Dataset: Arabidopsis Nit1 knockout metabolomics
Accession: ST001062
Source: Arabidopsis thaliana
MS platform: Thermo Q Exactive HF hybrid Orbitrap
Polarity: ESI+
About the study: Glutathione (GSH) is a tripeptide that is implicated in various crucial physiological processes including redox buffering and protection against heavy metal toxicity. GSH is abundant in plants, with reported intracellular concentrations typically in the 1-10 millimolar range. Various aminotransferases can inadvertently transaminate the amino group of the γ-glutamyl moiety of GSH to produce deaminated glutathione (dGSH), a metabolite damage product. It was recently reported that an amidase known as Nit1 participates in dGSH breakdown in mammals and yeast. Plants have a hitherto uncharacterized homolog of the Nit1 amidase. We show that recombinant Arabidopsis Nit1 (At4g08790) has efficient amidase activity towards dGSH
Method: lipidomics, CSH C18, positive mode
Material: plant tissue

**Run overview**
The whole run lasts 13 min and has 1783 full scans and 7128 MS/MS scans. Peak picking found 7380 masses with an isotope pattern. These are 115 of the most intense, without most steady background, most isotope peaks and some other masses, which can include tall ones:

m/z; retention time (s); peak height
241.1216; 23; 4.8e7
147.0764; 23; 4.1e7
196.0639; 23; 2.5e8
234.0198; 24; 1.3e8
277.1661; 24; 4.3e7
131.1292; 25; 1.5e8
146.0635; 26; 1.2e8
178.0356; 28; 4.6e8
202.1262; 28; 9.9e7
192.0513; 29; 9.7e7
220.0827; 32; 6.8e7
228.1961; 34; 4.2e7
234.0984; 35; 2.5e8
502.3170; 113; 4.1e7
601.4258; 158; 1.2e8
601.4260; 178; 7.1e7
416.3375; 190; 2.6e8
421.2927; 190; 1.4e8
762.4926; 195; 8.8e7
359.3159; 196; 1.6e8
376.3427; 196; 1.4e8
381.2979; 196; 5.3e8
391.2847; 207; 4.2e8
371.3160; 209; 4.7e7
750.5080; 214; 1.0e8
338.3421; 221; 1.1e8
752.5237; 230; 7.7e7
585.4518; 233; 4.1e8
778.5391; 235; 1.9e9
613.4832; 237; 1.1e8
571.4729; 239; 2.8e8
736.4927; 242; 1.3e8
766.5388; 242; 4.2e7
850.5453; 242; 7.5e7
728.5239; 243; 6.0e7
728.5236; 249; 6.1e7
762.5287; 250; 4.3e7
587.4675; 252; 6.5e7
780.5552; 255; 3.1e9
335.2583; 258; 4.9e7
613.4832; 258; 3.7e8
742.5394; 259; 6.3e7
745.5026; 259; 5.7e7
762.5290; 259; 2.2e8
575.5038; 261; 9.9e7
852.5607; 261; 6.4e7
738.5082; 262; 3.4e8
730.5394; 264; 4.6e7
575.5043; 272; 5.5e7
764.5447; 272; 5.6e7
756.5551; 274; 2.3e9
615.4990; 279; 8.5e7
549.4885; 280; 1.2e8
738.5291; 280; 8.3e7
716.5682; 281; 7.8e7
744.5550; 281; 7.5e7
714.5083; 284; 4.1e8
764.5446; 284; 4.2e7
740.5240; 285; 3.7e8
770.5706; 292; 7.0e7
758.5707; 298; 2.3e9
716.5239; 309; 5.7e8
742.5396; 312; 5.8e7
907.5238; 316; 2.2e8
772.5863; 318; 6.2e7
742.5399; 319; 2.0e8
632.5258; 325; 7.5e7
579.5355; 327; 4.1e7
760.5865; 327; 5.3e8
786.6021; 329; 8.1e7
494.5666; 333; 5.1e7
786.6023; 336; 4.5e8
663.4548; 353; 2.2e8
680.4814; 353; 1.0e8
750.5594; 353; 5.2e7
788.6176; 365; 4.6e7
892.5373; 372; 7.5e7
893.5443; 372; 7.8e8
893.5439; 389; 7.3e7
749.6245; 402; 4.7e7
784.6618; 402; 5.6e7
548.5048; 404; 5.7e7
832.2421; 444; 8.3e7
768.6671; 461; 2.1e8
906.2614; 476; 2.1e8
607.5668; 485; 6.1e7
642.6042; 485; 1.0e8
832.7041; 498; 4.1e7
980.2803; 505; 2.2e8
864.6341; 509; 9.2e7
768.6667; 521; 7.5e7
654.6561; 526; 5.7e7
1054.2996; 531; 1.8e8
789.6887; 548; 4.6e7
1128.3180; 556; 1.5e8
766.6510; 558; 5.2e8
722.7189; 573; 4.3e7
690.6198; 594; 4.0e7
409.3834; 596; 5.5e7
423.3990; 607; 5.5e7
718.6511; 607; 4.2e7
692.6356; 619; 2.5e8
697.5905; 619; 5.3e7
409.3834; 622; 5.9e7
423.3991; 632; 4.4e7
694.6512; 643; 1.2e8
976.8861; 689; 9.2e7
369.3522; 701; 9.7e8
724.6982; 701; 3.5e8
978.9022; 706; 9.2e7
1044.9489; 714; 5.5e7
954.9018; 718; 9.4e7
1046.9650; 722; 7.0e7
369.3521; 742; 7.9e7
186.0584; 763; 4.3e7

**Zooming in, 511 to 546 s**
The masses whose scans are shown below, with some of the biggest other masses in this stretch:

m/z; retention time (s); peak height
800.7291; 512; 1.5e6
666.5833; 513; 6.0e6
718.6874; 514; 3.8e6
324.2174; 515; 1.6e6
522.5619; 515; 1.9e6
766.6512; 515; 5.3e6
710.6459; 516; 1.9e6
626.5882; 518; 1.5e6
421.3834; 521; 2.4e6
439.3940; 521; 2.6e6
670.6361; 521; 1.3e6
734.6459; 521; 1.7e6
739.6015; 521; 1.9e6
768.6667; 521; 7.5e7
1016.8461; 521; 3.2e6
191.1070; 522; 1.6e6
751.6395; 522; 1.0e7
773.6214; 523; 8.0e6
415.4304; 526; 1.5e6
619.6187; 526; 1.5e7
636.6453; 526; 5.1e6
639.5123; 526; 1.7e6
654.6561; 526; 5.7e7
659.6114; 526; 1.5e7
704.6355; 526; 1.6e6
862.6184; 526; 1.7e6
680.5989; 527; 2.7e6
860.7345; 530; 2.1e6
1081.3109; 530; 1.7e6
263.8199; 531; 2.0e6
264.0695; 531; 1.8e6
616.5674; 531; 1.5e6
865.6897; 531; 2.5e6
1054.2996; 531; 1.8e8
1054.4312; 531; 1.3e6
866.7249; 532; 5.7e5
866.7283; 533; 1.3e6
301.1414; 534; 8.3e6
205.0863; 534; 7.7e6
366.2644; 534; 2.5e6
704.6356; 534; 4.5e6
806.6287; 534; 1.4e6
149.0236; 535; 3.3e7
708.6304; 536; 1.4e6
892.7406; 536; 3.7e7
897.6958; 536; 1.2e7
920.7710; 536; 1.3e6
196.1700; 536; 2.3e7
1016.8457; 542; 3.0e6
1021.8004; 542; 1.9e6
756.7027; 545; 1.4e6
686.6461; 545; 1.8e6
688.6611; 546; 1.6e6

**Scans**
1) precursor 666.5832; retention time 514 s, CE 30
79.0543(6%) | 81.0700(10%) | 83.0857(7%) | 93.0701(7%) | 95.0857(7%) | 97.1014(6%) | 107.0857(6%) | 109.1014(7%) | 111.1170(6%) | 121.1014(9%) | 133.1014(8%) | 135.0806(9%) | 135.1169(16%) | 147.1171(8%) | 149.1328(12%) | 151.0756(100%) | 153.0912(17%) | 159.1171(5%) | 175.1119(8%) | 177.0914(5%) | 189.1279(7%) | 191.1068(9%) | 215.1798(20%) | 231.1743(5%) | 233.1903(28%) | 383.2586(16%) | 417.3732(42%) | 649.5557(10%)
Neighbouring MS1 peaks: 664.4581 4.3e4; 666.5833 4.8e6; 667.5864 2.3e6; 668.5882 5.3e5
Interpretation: Ion C44H76NO3+, likely [M+NH4]+ of C44H72O3; structure open. Confidence 0.84.
Chance of each structure for C44H72O3 [M+NH4]+: CCC=CCC=CCC=CCCCCCC(=O)Oc1cc2c(c(C)c1C)OC(C)(CCCC(C)CCCC(C)CCCC(C)C)CC2 (in silico) (17%) | not listed (83%)
Assigned peaks: 79.0543 C6H7+ | 81.0700 C6H9+ | 83.0857 C6H11+ | 93.0701 C7H9+ | 95.0857 C7H11+ | 97.1014 C7H13+ | 107.0857 C8H11+ | 109.1014 C8H13+ | 111.1170 C8H15+ | 133.1014 C10H13+ | 135.0806 C9H11O+ | 147.1171 C11H15+ | 149.1328 C11H17+ | 151.0756 C9H11O2+ | 153.0912 C9H13O2+ | 159.1171 C12H15+ | 175.1119 C12H15O+ | 177.0914 C11H13O2+ | 189.1279 C13H17O+ | 191.1068 C12H15O2+ | 215.1798 C16H23+ | 231.1743 C16H23O+ | 233.1903 C16H25O+ | 383.2586 C25H35O3+ | 417.3732 C28H49O2+ | 649.5557 C44H73O3+

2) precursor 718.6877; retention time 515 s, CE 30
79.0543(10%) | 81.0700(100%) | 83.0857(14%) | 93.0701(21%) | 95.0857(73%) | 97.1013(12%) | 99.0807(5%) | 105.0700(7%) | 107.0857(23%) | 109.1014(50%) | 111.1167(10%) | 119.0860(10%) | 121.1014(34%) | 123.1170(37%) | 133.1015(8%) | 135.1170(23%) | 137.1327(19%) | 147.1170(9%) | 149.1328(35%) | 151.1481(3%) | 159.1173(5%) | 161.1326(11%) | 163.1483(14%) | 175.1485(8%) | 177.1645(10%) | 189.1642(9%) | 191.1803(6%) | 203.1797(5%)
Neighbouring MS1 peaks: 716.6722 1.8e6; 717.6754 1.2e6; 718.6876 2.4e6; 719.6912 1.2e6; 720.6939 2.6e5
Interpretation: Formula only (level 4): C50H84O, [M+NH4]+.
Assigned peaks: 79.0543 C6H7+ | 81.0700 C6H9+ | 83.0857 C6H11+ | 93.0701 C7H9+ | 95.0857 C7H11+ | 97.1013 C7H13+ | 99.0807 C6H11O+ | 105.0700 C8H9+ | 107.0857 C8H11+ | 109.1014 C8H13+ | 111.1167 C8H15+ | 119.0860 C9H11+ | 133.1015 C10H13+ | 137.1327 C10H17+ | 147.1170 C11H15+ | 149.1328 C11H17+ | 159.1173 C12H15+ | 161.1326 C12H17+ | 163.1483 C12H19+ | 175.1485 C13H19+ | 177.1645 C13H21+ | 189.1642 C14H21+ | 191.1803 C14H23+ | 203.1797 C15H23+

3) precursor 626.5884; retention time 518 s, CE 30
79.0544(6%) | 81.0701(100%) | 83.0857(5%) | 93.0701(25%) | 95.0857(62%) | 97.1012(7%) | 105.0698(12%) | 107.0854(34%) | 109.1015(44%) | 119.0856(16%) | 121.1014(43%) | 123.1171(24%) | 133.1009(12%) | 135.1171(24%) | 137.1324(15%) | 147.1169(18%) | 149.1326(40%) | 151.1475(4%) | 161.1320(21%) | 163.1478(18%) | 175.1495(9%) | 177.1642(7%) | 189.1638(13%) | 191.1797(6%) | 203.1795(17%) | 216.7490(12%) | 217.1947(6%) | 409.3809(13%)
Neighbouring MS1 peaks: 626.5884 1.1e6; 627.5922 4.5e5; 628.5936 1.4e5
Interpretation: Ion C42H76NO2+, likely [M+NH4]+ of C42H72O2; structure open. Confidence 0.97. Class: Prenol lipids.
Chance of each structure for C42H72O2 [M+NH4]+: CCCCCCCCCCCC(=O)OC1CCC2(C)C3CCC4(C)C(=CCC5(C)CCC(C)(C)CC54)C3(C)CCC2C1(C)C (8%) | C=C1CCC(OC(=O)CCCCCCCCCCC)C(C)(C)C1CCC(C)=CCCC=C(C)CCC=C(C)CCC=C(C)C (3%) | not listed (89%)
Assigned peaks: 79.0544 C6H7+ | 81.0701 C6H9+ | 83.0857 C6H11+ | 93.0701 C7H9+ | 95.0857 C7H11+ | 97.1012 C7H13+ | 105.0698 C8H9+ | 107.0854 C8H11+ | 109.1015 C8H13+ | 119.0856 C9H11+ | 133.1009 C10H13+ | 137.1324 C10H17+ | 147.1169 C11H15+ | 149.1326 C11H17+ | 151.1475 C11H19+ | 161.1320 C12H17+ | 163.1478 C12H19+ | 177.1642 C13H21+ | 189.1638 C14H21+ | 191.1797 C14H23+ | 203.1795 C15H23+ | 217.1947 C16H25+

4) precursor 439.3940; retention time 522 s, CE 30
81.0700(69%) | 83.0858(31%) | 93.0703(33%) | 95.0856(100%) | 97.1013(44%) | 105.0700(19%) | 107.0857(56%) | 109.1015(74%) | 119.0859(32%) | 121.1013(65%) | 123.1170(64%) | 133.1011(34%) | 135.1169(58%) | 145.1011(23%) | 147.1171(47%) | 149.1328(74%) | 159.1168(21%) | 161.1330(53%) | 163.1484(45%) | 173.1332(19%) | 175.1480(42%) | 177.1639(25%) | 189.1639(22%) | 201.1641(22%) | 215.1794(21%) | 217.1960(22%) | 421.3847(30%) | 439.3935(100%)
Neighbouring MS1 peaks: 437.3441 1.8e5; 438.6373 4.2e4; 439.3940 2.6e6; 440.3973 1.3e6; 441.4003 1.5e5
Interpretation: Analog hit: Protopanaxadiol | CC(C)=CCCC(C)(O)C1CCC2(C)C1C(O)CC1C3(C)CCC(O)C(C)(C)C3CCC12C | [M+H-2H2O]+ | delta +14.0157 | +CH2. That gives C31H51O+. Reads as one more CH2 (methylated form or homolog). The scaffold is a hypothesis.
Assigned peaks: 81.0700 C6H9+ | 83.0858 C6H11+ | 93.0703 C7H9+ | 95.0856 C7H11+ | 97.1013 C7H13+ | 105.0700 C8H9+ | 107.0857 C8H11+ | 109.1015 C8H13+ | 119.0859 C9H11+ | 133.1011 C10H13+ | 145.1011 C11H13+ | 147.1171 C11H15+ | 149.1328 C11H17+ | 159.1168 C12H15+ | 161.1330 C12H17+ | 163.1484 C12H19+ | 173.1332 C13H17+ | 175.1480 C13H19+ | 177.1639 C13H21+ | 189.1639 C14H21+ | 201.1641 C15H21+ | 215.1794 C16H23+ | 217.1960 C16H25+ | 439.3935 C31H51O+ precursor

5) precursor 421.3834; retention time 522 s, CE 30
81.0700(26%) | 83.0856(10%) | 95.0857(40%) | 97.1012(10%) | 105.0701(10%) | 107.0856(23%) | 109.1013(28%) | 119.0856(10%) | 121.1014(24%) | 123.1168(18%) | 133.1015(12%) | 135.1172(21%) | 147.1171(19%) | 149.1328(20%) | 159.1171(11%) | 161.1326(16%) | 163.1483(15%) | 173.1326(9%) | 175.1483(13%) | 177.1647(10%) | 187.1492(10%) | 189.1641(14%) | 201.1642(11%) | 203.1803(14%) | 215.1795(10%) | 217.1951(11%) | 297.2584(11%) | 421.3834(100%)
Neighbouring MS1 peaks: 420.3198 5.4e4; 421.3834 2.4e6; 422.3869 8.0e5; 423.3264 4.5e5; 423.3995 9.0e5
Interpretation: Elutes with scan 4, which has this ion among its fragments, so it may be a piece formed before the scan. Going by this scan only: The ion is C31H49+. Confidence 0.91.
Assigned peaks: 81.0700 C6H9+ | 83.0856 C6H11+ | 95.0857 C7H11+ | 97.1012 C7H13+ | 105.0701 C8H9+ | 107.0856 C8H11+ | 109.1013 C8H13+ | 119.0856 C9H11+ | 133.1015 C10H13+ | 147.1171 C11H15+ | 149.1328 C11H17+ | 159.1171 C12H15+ | 161.1326 C12H17+ | 163.1483 C12H19+ | 173.1326 C13H17+ | 175.1483 C13H19+ | 177.1647 C13H21+ | 187.1492 C14H19+ | 189.1641 C14H21+ | 201.1642 C15H21+ | 203.1803 C15H23+ | 215.1795 C16H23+ | 217.1951 C16H25+ | 297.2584 C22H33+ | 421.3834 C31H49+ precursor

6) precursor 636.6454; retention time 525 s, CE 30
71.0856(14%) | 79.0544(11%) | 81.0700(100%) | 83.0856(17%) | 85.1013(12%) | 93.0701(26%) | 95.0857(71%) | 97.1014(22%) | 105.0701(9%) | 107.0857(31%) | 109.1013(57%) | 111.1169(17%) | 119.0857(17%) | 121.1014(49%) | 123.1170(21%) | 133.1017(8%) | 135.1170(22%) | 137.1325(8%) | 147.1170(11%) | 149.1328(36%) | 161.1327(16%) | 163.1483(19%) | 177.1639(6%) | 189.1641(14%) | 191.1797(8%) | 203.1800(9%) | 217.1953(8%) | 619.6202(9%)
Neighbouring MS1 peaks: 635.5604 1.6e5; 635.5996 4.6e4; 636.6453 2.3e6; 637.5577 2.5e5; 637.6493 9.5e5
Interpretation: Best ion formula, uncertain: C45H82N+. This ion alone may not settle the call. Confidence 0.75.
Assigned peaks: 71.0856 C5H11+ | 79.0544 C6H7+ | 81.0700 C6H9+ | 83.0856 C6H11+ | 85.1013 C6H13+ | 93.0701 C7H9+ | 95.0857 C7H11+ | 97.1014 C7H13+ | 105.0701 C8H9+ | 107.0857 C8H11+ | 109.1013 C8H13+ | 111.1169 C8H15+ | 119.0857 C9H11+ | 133.1017 C10H13+ | 137.1325 C10H17+ | 147.1170 C11H15+ | 149.1328 C11H17+ | 161.1327 C12H17+ | 163.1483 C12H19+ | 177.1639 C13H21+ | 189.1641 C14H21+ | 191.1797 C14H23+ | 203.1800 C15H23+ | 217.1953 C16H25+ | 619.6202 C45H79+

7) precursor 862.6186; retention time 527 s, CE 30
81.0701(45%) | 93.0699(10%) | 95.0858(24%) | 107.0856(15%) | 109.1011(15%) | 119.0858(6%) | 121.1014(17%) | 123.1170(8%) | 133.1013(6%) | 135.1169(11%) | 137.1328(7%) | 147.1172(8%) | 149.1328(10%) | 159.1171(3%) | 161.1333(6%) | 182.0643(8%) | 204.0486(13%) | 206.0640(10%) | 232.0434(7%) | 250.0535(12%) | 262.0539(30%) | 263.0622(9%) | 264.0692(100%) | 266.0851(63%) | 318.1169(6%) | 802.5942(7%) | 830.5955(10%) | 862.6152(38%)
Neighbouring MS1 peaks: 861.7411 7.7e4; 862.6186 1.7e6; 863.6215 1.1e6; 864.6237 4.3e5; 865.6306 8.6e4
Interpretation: Low-mass fragments fit 149.1328 C11H17+, 147.1172 C11H15+, 137.1328 C10H17+, 133.1013 C10H13+, 119.0858 C9H11+, 109.1011 C8H13+, 107.0856 C8H11+, 95.0858 C7H11+, 93.0699 C7H9+, 81.0701 C6H9+.

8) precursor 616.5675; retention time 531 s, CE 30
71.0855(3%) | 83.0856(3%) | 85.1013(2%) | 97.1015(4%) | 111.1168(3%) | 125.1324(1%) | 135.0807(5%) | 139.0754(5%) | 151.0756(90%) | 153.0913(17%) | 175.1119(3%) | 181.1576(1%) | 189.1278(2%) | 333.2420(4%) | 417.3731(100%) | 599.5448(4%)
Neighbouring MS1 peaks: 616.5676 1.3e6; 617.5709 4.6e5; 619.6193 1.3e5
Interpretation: The ion is C40H74NO3+. Confidence 1.00.
Assigned peaks: 97.1015 C7H13+ | 135.0807 C9H11O+ | 139.0754 C8H11O2+ | 151.0756 C9H11O2+ | 153.0913 C9H13O2+ | 333.2420 C21H33O3+ | 417.3731 C28H49O2+

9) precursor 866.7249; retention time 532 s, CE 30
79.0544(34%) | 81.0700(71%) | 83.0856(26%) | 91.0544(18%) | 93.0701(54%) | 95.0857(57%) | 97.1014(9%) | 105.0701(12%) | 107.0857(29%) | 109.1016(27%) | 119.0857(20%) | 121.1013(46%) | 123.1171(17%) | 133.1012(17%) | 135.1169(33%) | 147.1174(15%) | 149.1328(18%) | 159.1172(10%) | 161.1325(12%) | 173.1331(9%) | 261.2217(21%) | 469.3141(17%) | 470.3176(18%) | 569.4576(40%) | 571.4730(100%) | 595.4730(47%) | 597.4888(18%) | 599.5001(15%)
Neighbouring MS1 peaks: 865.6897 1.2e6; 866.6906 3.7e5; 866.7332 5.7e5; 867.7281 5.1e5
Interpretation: Lipid: TG 52:7 (C55H92O6, [M+NH4]+).
Assigned peaks: 79.0544 C6H7+ | 81.0700 C6H9+ | 83.0856 C6H11+ | 91.0544 C7H7+ | 93.0701 C7H9+ | 95.0857 C7H11+ | 97.1014 C7H13+ | 105.0701 C8H9+ | 107.0857 C8H11+ | 109.1016 C8H13+ | 119.0857 C9H11+ | 133.1012 C10H13+ | 147.1174 C11H15+ | 149.1328 C11H17+ | 159.1172 C12H15+ | 161.1325 C12H17+ | 173.1331 C13H17+ | 261.2217 C18H29O+ | 470.3176 C33H42O2+• | 569.4576 C37H61O4+ | 571.4730 C37H63O4+ | 595.4730 C39H63O4+ | 597.4888 C39H65O4+

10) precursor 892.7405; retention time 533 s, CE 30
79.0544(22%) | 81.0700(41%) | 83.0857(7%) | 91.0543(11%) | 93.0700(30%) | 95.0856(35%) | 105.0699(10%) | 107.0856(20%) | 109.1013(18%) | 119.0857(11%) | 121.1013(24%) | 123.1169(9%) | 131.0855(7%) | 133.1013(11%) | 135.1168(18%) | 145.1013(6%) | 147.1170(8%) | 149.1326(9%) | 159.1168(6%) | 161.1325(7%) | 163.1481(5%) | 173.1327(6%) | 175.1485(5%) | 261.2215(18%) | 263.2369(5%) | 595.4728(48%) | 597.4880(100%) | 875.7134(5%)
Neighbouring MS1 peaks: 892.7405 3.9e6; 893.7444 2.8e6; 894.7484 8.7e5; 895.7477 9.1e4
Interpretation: [M+NH4]+ of TG 54:8, C57H94O6 (rule-based lipid annotation).
Assigned peaks: 79.0544 C6H7+ | 81.0700 C6H9+ | 83.0857 C6H11+ | 91.0543 C7H7+ | 93.0700 C7H9+ | 95.0856 C7H11+ | 105.0699 C8H9+ | 107.0856 C8H11+ | 109.1013 C8H13+ | 119.0857 C9H11+ | 131.0855 C10H11+ | 133.1013 C10H13+ | 145.1013 C11H13+ | 147.1170 C11H15+ | 149.1326 C11H17+ | 159.1168 C12H15+ | 161.1325 C12H17+ | 163.1481 C12H19+ | 173.1327 C13H17+ | 175.1485 C13H19+ | 261.2215 C18H29O+ | 263.2369 C18H31O+ | 595.4728 C39H63O4+ | 597.4880 C39H65O4+ | 875.7134 C57H95O6+

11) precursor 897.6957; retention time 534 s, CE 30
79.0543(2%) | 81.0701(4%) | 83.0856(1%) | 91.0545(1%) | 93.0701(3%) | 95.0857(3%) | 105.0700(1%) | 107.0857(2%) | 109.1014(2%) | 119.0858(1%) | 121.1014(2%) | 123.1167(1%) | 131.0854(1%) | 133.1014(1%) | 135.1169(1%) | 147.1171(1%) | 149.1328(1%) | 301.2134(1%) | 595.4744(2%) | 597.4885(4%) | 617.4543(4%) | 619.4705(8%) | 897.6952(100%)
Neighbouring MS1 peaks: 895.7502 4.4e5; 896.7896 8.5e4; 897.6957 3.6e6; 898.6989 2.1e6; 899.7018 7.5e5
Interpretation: Comes out with scan 10, and the two masses fit one molecule, C57H94O6, as [M+NH4]+ there and [M+Na]+ here. The ion is then C57H94NaO6+.
Assigned peaks: 79.0543 C6H7+ | 81.0701 C6H9+ | 83.0856 C6H11+ | 91.0545 C7H7+ | 93.0701 C7H9+ | 95.0857 C7H11+ | 105.0700 C8H9+ | 107.0857 C8H11+ | 109.1014 C8H13+ | 119.0858 C9H11+ | 131.0854 C10H11+ | 133.1014 C10H13+ | 147.1171 C11H15+ | 149.1328 C11H17+ | 301.2134 C18H30NaO2+ | 595.4744 C39H63O4+ | 597.4885 C39H65O4+ | 617.4543 C39H62NaO4+ | 619.4705 C39H64NaO4+ | 897.6952 C57H94NaO6+ precursor

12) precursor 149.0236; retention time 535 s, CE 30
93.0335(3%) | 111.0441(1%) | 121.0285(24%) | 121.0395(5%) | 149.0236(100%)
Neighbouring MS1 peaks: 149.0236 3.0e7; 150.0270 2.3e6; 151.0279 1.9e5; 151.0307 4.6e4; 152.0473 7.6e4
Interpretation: The ion is C8H5O3+. Confidence 1.00.
Assigned peaks: 93.0335 C6H5O+ | 121.0285 C7H5O2+ | 149.0236 C8H5O3+ precursor

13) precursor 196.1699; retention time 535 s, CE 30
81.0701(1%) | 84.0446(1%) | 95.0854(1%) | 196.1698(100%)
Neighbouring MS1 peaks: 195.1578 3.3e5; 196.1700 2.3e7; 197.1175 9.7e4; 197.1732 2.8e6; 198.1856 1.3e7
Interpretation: The ion is C12H22NO+. Confidence 1.00.
Assigned peaks: 81.0701 C6H9+ | 84.0446 C4H6NO+ | 95.0854 C7H11+ | 196.1698 C12H22NO+ precursor

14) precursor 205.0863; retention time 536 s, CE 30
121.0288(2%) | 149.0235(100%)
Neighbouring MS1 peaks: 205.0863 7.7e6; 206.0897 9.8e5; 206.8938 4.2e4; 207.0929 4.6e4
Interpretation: The ion is C12H13O3+. Possibly formed in the source. Confidence 1.00.
Assigned peaks: 149.0235 C8H5O3+

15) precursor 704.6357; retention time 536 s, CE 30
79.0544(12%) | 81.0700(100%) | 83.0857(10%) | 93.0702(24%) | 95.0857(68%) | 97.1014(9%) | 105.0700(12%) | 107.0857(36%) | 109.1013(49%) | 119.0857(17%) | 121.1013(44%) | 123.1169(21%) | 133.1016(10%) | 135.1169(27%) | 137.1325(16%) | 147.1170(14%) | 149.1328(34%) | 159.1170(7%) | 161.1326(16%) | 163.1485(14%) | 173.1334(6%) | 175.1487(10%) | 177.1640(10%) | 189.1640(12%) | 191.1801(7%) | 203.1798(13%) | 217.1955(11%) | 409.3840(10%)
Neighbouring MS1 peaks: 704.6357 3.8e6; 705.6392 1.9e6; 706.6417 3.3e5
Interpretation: Ion C48H82NO2+, likely [M+NH4]+ of C48H78O2; structure open. Confidence 0.90.
Chance of each structure for C48H78O2 [M+NH4]+: CCC=CCC=CCC=CCCCCCCCC(=O)OC1CCC23CC24CCC2(C)C(C(C)CCC=C(C)C)CCC2(C)C4CCC3C1(C)C (10%) | C=C(C)C1CCC2(C)CCC3(C)C(CCC4C5(C)CCC(OC(=O)CCCCCCCC=CCC=CCC=CCC)C(C)(C)C5CCC43C)C12 (10%) | CCC=CCC=CCC=CCCCCCCCC(=O)OC1CCC2(C)C3=C(CCC2C1(C)C)C1(C)CCC(C(C)CCC=C(C)C)C1(C)CC3 (8%) | not listed (72%)
Assigned peaks: 79.0544 C6H7+ | 81.0700 C6H9+ | 83.0857 C6H11+ | 93.0702 C7H9+ | 95.0857 C7H11+ | 97.1014 C7H13+ | 105.0700 C8H9+ | 107.0857 C8H11+ | 109.1013 C8H13+ | 119.0857 C9H11+ | 133.1016 C10H13+ | 137.1325 C10H17+ | 147.1170 C11H15+ | 149.1328 C11H17+ | 159.1170 C12H15+ | 161.1326 C12H17+ | 163.1485 C12H19+ | 173.1334 C13H17+ | 175.1487 C13H19+ | 177.1640 C13H21+ | 189.1640 C14H21+ | 191.1801 C14H23+ | 203.1798 C15H23+ | 217.1955 C16H25+ | 409.3840 C30H49+

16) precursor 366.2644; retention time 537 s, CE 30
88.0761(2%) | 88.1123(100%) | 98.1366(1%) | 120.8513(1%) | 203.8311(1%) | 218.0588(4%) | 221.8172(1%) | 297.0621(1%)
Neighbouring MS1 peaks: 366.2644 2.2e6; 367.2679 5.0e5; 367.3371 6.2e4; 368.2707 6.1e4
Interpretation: The ion is C21H36NO4+. Confidence 0.97.
Assigned peaks: 88.1123 C5H14N+

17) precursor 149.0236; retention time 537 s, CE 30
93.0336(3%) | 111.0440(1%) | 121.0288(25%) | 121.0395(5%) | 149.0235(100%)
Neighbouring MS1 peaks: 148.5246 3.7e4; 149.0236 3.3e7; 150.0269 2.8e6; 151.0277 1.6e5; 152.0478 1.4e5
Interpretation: The ion is C8H5O3+. Confidence 1.00.
Assigned peaks: 93.0336 C6H5O+ | 121.0288 C7H5O2+ | 149.0235 C8H5O3+ precursor

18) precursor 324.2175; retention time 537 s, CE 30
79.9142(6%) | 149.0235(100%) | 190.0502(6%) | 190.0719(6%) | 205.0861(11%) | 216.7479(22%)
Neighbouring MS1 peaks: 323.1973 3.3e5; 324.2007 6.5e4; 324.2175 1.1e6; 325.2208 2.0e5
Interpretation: The ion is C18H30NO4+. Confidence 0.96. Class: Benzene and substituted derivatives.
Assigned peaks: 149.0235 C8H5O3+

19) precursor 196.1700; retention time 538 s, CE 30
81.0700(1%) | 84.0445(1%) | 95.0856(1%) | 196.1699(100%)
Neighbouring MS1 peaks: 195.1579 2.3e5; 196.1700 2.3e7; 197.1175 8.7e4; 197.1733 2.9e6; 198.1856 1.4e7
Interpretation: The ion is C12H22NO+. Confidence 1.00.
Assigned peaks: 81.0700 C6H9+ | 84.0445 C4H6NO+ | 95.0856 C7H11+ | 196.1699 C12H22NO+ precursor

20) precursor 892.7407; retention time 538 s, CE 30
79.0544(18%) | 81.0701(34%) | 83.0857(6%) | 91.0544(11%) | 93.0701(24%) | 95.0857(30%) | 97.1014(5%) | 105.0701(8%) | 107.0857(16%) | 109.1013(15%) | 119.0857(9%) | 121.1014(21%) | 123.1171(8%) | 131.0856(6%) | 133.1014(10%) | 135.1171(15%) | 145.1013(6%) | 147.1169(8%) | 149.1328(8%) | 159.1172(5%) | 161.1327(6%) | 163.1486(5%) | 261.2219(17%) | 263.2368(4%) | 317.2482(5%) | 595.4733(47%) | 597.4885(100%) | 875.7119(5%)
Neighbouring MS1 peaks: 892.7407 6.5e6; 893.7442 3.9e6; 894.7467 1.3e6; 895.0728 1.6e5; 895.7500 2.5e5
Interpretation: [M+NH4]+ of TG 54:8, C57H94O6 (rule-based lipid annotation).
Assigned peaks: 79.0544 C6H7+ | 81.0701 C6H9+ | 83.0857 C6H11+ | 91.0544 C7H7+ | 93.0701 C7H9+ | 95.0857 C7H11+ | 97.1014 C7H13+ | 105.0701 C8H9+ | 107.0857 C8H11+ | 109.1013 C8H13+ | 119.0857 C9H11+ | 131.0856 C10H11+ | 133.1014 C10H13+ | 145.1013 C11H13+ | 147.1169 C11H15+ | 149.1328 C11H17+ | 159.1172 C12H15+ | 161.1327 C12H17+ | 163.1486 C12H19+ | 261.2219 C18H29O+ | 263.2368 C18H31O+ | 317.2482 C21H33O2+ | 595.4733 C39H63O4+ | 597.4885 C39H65O4+ | 875.7119 C57H95O6+

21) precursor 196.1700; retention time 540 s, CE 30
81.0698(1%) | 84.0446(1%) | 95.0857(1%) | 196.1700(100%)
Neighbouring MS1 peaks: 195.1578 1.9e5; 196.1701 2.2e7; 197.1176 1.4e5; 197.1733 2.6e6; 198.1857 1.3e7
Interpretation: The ion is C12H22NO+. Confidence 1.00.
Assigned peaks: 81.0698 C6H9+ | 84.0446 C4H6NO+ | 95.0857 C7H11+ | 196.1700 C12H22NO+ precursor

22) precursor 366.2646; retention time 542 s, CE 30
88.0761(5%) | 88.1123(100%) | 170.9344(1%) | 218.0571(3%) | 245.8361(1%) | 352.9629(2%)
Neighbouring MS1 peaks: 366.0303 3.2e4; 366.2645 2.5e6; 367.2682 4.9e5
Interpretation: The ion is C21H36NO4+. Confidence 0.99.
Assigned peaks: 88.0761 C4H10NO+ | 88.1123 C5H14N+

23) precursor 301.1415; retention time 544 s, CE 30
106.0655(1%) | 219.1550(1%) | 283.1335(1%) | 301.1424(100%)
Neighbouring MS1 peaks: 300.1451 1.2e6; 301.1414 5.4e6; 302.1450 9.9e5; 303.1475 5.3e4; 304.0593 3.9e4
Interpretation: Best ion formula, uncertain: C16H22NaO4+. This scan alone may not settle the call.

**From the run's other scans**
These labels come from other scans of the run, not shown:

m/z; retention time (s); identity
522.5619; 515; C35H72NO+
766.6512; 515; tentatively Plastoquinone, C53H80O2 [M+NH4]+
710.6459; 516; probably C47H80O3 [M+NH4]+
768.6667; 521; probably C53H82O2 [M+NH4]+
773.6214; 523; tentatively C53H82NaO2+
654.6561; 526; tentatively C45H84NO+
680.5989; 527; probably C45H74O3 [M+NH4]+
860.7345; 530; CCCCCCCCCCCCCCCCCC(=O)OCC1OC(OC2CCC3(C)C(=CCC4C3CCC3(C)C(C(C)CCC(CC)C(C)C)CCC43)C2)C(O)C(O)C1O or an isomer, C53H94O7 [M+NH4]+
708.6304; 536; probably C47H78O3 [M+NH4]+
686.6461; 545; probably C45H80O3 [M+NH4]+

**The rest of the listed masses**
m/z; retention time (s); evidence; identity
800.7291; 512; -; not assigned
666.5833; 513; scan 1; probably C44H72O3 [M+NH4]+
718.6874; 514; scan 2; probably C50H84O [M+NH4]+
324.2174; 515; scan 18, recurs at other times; C18H30NO4+ (perhaps background, or a peak's tail)
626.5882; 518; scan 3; probably C42H72O2 [M+NH4]+
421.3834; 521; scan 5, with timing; C31H49+, probably an in-source fragment of the molecule that gives 439.3940 (C31H51O+)
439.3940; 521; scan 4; C31H51O+
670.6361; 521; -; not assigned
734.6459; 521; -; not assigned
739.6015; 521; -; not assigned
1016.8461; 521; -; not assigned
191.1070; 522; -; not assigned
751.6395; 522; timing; probably [M+H]+ of the molecule that gives 768.6667 (C53H82O2)
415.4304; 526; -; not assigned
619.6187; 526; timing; probably [M+H-H2O]+ of the molecule that gives 654.6561 (tentatively C45H80O)
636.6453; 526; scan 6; tentatively C45H82N+
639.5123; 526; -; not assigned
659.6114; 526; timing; probably [M+Na]+ of the molecule that gives 654.6561 (tentatively C45H80O)
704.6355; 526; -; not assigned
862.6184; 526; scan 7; not assigned
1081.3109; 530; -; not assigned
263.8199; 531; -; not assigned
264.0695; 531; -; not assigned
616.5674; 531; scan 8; C40H74NO3+
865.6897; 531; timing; probably [M+Na]+ of the molecule that gives 860.7345 (C53H94O7)
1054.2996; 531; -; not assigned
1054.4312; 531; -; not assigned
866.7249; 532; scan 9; TG 52:7, C55H92O6 [M+NH4]+
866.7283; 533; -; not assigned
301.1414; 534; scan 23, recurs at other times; tentatively C16H22NaO4+ (perhaps background, or a peak's tail)
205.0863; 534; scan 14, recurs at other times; C12H13O3+ (perhaps background, or a peak's tail)
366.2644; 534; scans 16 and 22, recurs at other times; C21H36NO4+ (perhaps background, or a peak's tail)
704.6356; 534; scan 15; probably C48H78O2 [M+NH4]+
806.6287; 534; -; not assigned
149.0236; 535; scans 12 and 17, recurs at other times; C8H5O3+ (perhaps background, or a peak's tail)
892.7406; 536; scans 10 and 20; TG 54:8, C57H94O6 [M+NH4]+
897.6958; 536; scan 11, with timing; probably [M+Na]+ of the molecule that gives 892.7406 (TG 54:8)
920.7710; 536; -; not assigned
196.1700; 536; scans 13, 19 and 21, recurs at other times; C12H22NO+ (perhaps background, or a peak's tail)
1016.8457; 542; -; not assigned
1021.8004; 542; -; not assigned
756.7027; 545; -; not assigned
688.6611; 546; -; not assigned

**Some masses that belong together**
- At 521 s, 2 masses probably come from one molecule, C53H82O2: 768.6667 [M+NH4]+ and 751.6395 [M+H]+.
- At 526 s, 3 masses probably come from one molecule, C45H80O: 654.6561 [M+NH4]+, 659.6114 [M+Na]+ and 619.6187 [M+H-H2O]+.
- At 530 s, 2 masses probably come from one molecule, CCCCCCCCCCCCCCCCCC(=O)OCC1OC(OC2CCC3(C)C(=CCC4C3CCC3(C)C(C(C)CCC(CC)C(C)C)CCC43)C2)C(O)C(O)C1O or an isomer (C53H94O7): 860.7345 [M+NH4]+ and 865.6897 [M+Na]+.
- At 536 s, 2 masses probably come from one molecule, TG 54:8 (C57H94O6): 892.7406 [M+NH4]+ and 897.6958 [M+Na]+.